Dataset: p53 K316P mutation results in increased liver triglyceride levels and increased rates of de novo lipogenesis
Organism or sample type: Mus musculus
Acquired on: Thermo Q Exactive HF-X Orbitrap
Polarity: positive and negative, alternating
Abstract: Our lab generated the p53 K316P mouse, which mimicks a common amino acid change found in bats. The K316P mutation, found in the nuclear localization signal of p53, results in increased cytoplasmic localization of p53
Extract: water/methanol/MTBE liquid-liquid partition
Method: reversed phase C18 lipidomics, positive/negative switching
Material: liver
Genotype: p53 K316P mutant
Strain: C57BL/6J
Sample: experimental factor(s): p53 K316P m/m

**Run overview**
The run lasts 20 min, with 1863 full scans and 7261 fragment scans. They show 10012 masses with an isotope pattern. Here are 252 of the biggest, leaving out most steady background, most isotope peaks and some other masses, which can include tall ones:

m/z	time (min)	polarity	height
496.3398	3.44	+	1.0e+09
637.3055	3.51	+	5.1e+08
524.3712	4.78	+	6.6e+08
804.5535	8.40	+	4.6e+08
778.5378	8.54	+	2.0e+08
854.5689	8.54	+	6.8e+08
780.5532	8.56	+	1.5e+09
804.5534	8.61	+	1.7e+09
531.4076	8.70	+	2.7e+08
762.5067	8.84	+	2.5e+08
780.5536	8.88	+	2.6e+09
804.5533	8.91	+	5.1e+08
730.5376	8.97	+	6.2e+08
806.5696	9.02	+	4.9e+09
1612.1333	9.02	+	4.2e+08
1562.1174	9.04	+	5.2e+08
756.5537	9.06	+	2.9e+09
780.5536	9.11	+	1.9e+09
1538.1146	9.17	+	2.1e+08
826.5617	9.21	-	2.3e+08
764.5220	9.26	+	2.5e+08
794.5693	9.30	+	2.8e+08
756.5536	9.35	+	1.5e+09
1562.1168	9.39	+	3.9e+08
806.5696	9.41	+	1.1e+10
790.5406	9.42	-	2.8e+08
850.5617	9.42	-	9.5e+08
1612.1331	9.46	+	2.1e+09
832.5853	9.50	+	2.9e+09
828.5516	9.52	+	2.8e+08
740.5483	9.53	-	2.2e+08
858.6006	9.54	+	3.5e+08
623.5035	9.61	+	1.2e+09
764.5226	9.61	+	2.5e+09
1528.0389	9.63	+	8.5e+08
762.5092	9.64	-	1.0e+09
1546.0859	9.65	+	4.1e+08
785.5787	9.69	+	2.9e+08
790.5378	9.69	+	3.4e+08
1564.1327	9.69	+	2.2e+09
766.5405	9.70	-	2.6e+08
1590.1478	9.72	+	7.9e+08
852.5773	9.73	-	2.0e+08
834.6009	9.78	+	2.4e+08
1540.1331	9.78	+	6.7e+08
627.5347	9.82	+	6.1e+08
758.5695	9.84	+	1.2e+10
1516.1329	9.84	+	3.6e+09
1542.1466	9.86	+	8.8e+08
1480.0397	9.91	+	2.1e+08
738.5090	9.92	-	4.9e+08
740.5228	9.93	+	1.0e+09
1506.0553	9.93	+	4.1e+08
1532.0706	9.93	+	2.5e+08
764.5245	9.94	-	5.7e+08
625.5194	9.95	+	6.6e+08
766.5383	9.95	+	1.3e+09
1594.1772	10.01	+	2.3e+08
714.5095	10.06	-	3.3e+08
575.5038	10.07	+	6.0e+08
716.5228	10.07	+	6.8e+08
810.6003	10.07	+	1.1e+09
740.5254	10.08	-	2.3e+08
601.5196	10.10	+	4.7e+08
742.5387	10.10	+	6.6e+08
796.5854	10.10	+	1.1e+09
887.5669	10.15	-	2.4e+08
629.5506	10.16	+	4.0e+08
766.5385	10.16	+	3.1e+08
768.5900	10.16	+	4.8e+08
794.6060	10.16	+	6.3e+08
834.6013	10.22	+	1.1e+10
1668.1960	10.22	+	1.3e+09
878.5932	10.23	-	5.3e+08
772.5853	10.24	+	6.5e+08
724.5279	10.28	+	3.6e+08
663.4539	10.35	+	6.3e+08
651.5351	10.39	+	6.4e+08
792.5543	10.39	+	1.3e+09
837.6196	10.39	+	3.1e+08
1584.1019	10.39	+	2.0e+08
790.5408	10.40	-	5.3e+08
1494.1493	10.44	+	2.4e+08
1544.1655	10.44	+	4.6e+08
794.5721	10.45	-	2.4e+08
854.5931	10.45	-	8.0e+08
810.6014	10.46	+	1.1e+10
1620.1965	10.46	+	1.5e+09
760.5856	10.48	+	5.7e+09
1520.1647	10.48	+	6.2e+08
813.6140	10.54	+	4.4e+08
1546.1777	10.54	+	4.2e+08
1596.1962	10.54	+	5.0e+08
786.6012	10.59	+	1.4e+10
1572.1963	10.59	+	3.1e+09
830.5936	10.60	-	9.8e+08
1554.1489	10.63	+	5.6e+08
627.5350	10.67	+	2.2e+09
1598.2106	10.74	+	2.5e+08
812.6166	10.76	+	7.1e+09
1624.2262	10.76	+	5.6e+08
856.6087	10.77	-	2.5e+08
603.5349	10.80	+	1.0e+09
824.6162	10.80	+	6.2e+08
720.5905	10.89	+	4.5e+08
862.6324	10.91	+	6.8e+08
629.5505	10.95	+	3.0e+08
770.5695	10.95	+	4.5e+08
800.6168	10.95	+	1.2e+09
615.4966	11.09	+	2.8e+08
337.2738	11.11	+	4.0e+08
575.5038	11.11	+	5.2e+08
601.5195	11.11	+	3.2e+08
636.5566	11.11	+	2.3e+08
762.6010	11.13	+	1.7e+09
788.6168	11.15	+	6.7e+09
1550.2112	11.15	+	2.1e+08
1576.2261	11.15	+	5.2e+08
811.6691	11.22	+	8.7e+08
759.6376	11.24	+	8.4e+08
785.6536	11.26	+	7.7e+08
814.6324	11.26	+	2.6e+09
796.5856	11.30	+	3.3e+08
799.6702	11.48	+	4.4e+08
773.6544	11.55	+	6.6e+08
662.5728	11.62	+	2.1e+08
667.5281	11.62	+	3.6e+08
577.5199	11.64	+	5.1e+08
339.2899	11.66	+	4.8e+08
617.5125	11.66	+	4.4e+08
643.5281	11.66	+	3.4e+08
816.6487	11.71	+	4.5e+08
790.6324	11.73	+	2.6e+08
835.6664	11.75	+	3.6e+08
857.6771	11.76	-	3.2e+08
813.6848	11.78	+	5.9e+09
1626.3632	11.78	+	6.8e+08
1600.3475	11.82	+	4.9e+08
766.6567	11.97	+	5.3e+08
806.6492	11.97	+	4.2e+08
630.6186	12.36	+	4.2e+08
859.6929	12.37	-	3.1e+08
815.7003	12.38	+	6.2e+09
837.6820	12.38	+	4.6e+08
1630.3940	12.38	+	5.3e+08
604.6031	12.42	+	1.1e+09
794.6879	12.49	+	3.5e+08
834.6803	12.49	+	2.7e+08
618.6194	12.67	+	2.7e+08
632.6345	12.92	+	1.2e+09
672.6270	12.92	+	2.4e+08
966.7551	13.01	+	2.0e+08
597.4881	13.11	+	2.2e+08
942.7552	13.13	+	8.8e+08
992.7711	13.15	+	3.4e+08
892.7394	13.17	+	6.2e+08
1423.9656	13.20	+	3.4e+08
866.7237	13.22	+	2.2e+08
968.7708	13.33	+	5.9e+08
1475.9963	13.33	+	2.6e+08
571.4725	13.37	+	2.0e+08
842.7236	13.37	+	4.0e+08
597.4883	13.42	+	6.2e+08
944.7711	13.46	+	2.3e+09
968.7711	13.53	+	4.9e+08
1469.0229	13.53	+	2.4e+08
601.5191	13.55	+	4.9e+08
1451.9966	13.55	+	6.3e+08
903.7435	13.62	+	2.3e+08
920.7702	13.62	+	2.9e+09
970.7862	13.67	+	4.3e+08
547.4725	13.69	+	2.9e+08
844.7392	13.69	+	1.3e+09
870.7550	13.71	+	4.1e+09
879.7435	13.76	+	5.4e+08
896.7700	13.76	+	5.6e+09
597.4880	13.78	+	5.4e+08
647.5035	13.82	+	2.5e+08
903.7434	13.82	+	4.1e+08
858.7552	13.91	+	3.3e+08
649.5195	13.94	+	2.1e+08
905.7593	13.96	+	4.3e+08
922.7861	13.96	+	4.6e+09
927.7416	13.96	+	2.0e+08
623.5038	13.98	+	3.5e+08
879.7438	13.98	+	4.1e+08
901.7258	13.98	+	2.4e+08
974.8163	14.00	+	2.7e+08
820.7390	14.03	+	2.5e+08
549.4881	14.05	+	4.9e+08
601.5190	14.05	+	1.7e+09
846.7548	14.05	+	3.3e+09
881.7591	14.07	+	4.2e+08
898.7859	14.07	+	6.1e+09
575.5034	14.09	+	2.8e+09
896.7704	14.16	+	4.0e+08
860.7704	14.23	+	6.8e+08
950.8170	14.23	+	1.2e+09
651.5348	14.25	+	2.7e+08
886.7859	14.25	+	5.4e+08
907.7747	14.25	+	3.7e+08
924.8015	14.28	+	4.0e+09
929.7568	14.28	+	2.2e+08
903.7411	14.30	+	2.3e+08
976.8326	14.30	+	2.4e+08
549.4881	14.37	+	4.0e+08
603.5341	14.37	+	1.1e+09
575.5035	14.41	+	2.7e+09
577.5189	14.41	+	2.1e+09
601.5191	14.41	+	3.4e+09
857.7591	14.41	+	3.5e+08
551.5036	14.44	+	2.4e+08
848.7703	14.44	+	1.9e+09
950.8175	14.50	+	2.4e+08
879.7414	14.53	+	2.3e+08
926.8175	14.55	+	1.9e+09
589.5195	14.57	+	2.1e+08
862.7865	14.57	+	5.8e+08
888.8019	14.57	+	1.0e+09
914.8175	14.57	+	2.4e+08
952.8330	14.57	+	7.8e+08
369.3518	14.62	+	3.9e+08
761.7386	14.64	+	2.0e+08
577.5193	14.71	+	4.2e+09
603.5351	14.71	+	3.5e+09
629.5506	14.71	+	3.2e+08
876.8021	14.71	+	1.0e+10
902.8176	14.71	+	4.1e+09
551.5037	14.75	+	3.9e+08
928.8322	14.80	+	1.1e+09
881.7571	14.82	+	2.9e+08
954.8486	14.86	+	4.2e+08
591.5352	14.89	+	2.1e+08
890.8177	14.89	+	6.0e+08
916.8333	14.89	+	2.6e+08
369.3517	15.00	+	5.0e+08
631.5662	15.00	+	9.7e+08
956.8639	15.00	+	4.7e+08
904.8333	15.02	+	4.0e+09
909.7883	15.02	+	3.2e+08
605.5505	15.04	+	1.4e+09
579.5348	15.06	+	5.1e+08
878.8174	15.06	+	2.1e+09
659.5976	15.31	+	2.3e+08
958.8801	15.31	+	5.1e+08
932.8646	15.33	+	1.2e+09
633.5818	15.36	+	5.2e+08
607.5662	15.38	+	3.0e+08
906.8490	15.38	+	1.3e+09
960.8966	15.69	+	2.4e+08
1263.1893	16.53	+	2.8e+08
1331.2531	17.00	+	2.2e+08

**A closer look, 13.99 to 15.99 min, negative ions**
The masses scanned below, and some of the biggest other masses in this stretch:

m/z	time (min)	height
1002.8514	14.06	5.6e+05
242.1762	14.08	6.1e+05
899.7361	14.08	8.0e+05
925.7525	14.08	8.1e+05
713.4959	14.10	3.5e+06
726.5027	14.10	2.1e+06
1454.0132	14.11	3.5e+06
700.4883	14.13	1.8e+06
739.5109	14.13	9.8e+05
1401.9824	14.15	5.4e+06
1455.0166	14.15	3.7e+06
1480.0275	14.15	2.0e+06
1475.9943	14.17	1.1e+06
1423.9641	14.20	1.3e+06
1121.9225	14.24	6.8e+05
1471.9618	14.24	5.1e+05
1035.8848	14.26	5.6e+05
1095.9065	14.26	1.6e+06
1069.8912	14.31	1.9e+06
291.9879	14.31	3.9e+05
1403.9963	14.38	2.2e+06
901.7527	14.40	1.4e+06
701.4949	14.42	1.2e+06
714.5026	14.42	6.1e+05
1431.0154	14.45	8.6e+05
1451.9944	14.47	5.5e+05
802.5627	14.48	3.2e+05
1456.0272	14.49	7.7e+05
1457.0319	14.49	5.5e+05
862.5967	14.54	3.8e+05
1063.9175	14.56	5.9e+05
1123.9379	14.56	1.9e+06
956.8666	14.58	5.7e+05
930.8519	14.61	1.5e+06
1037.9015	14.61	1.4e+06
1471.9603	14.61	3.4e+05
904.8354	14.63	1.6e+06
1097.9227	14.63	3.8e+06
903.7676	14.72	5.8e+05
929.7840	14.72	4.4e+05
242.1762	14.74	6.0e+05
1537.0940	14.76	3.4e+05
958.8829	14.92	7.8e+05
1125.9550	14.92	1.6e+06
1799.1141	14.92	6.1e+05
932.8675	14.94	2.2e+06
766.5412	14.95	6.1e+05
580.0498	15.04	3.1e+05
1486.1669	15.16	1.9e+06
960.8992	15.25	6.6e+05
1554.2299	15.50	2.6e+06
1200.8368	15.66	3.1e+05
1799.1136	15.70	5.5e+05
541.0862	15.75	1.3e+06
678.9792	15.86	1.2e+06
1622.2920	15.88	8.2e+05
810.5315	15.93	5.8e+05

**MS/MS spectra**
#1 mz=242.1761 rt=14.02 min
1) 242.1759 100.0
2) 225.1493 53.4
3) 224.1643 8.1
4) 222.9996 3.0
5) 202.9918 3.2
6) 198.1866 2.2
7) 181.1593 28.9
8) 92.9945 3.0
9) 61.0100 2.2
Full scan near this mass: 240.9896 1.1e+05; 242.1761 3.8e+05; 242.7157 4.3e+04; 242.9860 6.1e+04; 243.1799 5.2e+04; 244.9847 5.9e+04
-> Tentative composition C13H24NO3-. This spectrum alone may not be enough to confirm it.

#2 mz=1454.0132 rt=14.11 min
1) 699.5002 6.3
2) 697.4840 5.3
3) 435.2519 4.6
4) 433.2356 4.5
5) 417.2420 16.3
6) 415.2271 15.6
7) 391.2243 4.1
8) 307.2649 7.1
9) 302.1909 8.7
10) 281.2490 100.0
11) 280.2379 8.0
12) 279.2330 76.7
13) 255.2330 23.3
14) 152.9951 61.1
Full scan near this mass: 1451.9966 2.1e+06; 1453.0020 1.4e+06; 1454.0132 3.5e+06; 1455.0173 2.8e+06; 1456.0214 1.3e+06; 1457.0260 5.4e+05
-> Tentative composition C81H147O17P2-. This spectrum alone may not be enough to confirm it.
Annotated peaks:
255.2330: C16H31O2-
279.2330: C18H31O2-
281.2490: C18H33O2-
307.2649: C20H35O2-
415.2271: C21H36O6P-
417.2420: C21H38O6P-
433.2356: C21H38O7P-
435.2519: C21H40O7P-

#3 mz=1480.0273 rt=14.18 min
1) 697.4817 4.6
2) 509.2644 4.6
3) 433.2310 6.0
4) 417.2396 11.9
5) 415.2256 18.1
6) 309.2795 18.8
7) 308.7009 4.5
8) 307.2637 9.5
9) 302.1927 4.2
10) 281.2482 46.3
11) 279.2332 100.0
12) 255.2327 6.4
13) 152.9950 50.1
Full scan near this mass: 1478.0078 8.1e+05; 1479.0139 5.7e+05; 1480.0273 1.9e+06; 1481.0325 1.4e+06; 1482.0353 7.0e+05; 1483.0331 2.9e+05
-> Tentative composition C83H149O17P2-. This scan alone may not settle the call.

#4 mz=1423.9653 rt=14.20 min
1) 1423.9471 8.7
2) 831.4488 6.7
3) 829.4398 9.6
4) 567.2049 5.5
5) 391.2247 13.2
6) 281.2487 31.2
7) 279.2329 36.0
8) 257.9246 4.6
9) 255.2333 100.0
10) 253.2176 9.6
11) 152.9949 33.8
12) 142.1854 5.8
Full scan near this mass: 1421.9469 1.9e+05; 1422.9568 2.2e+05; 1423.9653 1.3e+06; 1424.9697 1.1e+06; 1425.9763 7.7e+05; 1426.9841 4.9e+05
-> A weak lead: CL 70:6, C79H142O17P2, [M-H]-. This scan alone may not settle the call.
Annotated peaks:
253.2176: C16H29O2-
255.2333: C16H31O2-
279.2329: C18H31O2-
281.2487: C18H33O2-

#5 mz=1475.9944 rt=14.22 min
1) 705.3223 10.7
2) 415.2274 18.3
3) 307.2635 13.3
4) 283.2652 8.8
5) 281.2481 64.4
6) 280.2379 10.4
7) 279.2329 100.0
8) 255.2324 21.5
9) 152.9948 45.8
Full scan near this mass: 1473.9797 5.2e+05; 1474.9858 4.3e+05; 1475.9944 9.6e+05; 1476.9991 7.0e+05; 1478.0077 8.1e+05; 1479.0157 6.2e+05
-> Ion C83H145O17P2-, likely [M-H]- of C83H146O17P2; structure open.

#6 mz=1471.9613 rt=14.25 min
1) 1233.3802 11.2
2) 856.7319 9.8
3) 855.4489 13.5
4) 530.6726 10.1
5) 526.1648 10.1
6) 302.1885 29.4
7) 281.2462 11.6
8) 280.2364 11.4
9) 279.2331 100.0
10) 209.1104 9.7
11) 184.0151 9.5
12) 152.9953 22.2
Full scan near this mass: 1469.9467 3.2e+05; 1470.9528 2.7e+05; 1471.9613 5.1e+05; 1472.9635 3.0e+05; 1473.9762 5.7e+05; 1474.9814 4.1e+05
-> Ion C81H142NaO17P2-, likely [M+Na-2H]- of C81H144O17P2; structure open. Likely class: Glycerophospholipids. This ion alone may not settle the call.
Annotated peaks:
279.2331: C18H31O2-
281.2462: C16H34NaO2-

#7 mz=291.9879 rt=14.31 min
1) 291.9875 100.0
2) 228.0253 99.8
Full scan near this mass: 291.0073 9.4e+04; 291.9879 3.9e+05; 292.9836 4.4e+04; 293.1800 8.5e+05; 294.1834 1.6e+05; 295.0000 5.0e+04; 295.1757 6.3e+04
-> Tentative composition C8H4F6NO2S-.
Annotated peaks:
228.0253: C8H4F6N- loss of O2S
291.9875: C8H4F6NO2S- (precursor)
Possible structures for C8H5F6NO2S [M-H]- (probability):
3,5-bis(trifluoromethyl)benzenesulfonamide, NS(=O)(=O)c1cc(C(F)(F)F)cc(C(F)(F)F)c1: 10%
other: 90%

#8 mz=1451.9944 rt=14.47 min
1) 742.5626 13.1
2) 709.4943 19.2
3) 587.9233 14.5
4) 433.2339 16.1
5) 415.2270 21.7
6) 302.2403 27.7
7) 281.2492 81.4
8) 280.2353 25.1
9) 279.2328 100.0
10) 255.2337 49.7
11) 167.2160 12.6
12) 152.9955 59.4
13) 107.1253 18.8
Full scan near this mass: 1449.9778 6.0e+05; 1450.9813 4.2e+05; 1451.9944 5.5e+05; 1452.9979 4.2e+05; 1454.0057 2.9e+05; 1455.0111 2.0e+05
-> Tentative composition C81H145O17P2-. Likely class: Glycerophospholipids.
Annotated peaks:
152.9955: C3H6O5P-
255.2337: C16H31O2-
279.2328: C18H31O2-
281.2492: C18H33O2-
415.2270: C21H36O6P-

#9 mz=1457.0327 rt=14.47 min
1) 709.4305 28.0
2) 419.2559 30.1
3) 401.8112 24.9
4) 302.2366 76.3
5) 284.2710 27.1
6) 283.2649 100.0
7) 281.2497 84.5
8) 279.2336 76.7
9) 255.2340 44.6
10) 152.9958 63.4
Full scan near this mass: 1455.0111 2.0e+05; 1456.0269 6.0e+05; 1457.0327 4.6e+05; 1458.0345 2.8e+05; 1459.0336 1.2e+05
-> A weak lead: CL 72:4, C81H150O17P2, [M-H]-. The selected precursor is its M+1 isotope peak.

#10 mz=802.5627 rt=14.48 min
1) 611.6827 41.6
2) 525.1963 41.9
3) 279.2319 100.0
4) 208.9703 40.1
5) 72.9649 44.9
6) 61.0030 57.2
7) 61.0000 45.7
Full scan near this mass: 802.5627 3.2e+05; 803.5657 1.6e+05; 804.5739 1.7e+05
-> Tentative composition C43H81NO10P-. Much of the strong signal is not assigned to this ion.

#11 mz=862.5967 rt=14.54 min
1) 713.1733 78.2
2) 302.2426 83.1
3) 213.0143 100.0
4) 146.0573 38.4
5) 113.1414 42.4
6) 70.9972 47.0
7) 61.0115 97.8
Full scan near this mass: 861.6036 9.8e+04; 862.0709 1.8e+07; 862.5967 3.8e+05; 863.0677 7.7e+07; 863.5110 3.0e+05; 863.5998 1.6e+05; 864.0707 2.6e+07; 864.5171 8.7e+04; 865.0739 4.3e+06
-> Tentative composition C49H85NO9P-. The spectrum may be mixed.

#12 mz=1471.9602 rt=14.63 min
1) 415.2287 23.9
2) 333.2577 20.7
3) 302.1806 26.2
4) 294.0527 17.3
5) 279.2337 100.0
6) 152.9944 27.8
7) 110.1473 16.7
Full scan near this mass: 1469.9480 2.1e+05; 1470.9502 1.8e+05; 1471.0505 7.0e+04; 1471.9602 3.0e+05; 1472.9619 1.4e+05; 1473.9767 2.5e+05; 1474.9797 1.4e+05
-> A weak lead: CL 72:7, C81H144O17P2, [M+Na-2H]-. This ion alone may not settle the call.
Annotated peaks:
152.9944: CH7NaO5P-
279.2337: C18H31O2-

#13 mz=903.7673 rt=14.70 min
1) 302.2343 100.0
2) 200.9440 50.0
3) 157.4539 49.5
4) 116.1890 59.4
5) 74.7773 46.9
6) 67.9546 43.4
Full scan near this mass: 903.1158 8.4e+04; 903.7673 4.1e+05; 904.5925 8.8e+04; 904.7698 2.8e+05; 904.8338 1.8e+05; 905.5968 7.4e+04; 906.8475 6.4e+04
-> Tentative composition C56H103O8-. Much of the strong signal is not assigned to this ion.

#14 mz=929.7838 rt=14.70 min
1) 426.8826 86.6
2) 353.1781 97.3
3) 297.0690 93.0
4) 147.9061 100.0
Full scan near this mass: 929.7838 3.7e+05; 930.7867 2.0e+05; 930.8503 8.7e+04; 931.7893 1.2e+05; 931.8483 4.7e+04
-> Tentative composition C58H105O8-.

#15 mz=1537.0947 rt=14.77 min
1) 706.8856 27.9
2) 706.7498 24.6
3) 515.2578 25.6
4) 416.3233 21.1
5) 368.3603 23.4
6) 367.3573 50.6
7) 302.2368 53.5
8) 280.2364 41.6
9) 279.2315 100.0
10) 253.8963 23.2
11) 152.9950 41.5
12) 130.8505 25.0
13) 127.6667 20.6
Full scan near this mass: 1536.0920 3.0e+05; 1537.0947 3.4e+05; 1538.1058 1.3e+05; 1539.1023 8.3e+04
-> Tentative composition C87H157O17P2-. The selected precursor is its M+1 isotope peak.

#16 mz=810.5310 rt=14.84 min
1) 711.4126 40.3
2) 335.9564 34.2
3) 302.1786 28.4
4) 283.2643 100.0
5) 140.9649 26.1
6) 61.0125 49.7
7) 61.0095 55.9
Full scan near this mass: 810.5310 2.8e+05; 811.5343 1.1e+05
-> Tentative composition C44H77NO10P-. Likely class: Glycerophospholipids.
Annotated peaks:
283.2643: C18H35O2-
302.1786: C18H24NO3-
711.4126: C37H62NO10P-•

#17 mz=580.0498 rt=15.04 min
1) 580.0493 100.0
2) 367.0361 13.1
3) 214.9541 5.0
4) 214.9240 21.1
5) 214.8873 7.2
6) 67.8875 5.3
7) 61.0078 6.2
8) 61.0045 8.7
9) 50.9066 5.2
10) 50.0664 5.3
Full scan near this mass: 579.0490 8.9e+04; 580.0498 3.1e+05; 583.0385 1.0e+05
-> Likely inorganic or metal-containing ion. This scan alone may not settle the call.

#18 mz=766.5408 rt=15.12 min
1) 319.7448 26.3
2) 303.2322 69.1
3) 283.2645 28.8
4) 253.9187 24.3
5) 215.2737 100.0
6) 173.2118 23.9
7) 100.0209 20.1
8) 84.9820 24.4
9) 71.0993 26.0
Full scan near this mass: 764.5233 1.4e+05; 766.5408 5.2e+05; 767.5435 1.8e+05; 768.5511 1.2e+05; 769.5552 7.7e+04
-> Tentative composition C43H77NO8P-. Much of the strong signal is not assigned to this ion.

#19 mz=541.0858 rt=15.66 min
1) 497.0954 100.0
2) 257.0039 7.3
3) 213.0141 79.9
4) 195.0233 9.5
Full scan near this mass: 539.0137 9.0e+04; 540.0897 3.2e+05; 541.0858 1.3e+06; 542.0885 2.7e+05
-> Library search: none. Ranked ion formulas (unconfirmed): C30H16F3N2O3S- 0.19.

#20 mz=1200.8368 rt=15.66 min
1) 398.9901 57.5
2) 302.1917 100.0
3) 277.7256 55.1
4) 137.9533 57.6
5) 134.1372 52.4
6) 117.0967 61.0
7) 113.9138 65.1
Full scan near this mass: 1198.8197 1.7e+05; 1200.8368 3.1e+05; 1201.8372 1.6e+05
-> Ion C62H110N11O12-, likely [M-H]- of C62H111N11O12; structure open. Much of the strong signal is not assigned to this ion.

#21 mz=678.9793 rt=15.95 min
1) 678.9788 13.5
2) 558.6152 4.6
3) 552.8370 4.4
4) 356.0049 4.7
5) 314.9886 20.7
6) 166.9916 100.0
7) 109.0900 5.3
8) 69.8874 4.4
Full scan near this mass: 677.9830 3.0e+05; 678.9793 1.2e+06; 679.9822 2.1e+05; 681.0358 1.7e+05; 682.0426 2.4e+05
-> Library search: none. Ranked ion formulas (unconfirmed): C17H16N2O25P- 0.32.

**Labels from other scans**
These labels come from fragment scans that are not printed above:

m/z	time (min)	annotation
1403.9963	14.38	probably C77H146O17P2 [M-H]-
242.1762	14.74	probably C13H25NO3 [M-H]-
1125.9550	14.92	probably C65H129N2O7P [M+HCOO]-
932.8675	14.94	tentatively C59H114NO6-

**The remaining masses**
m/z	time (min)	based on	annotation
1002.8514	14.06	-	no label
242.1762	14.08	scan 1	tentatively C13H24NO3-
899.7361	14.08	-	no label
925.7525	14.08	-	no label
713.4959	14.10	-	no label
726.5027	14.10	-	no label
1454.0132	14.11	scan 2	tentatively C81H147O17P2-
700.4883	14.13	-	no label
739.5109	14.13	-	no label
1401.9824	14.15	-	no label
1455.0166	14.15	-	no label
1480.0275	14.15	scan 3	tentatively C83H149O17P2-
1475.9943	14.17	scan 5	probably C83H146O17P2 [M-H]-
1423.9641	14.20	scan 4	tentatively CL 70:6, C79H142O17P2 [M-H]-
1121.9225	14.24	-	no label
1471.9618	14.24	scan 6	probably C81H144O17P2 [M+Na-2H]-
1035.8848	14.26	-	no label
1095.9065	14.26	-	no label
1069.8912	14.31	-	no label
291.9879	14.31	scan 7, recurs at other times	tentatively C8H4F6NO2S- (perhaps background, or a peak's tail)
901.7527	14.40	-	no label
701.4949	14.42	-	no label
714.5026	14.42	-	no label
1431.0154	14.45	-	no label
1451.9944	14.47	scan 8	tentatively C81H145O17P2-
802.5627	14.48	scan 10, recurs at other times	tentatively C43H81NO10P- (the spectrum may be mixed) (perhaps background, or a peak's tail)
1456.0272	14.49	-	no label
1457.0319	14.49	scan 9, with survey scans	probably an isotope peak of 1456.0272
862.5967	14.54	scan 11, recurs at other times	tentatively C49H85NO9P- (the spectrum may be mixed) (perhaps background, or a peak's tail)
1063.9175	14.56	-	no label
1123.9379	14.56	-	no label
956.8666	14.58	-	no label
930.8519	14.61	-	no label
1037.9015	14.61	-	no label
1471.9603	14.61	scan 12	tentatively CL 72:7, C81H144O17P2 [M+Na-2H]-
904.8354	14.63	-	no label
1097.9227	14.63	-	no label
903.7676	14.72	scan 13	tentatively C56H103O8- (the spectrum may be mixed)
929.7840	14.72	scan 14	tentatively C58H105O8-
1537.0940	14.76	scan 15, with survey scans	probably an isotope peak of 1536.0911
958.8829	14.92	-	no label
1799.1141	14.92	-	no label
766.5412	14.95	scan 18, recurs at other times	tentatively C43H77NO8P- (the spectrum may be mixed) (perhaps background, or a peak's tail)
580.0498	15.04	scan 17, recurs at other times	probably an inorganic or metal-containing ion (perhaps background, or a peak's tail)
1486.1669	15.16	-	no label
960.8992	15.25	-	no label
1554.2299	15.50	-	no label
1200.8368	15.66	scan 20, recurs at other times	probably C62H111N11O12 [M-H]- (the spectrum may be mixed) (perhaps background, or a peak's tail)
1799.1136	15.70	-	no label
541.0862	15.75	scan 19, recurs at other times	no label (perhaps background, or a peak's tail)
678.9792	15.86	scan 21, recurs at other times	no label (perhaps background, or a peak's tail)
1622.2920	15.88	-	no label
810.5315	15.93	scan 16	tentatively C44H77NO10P-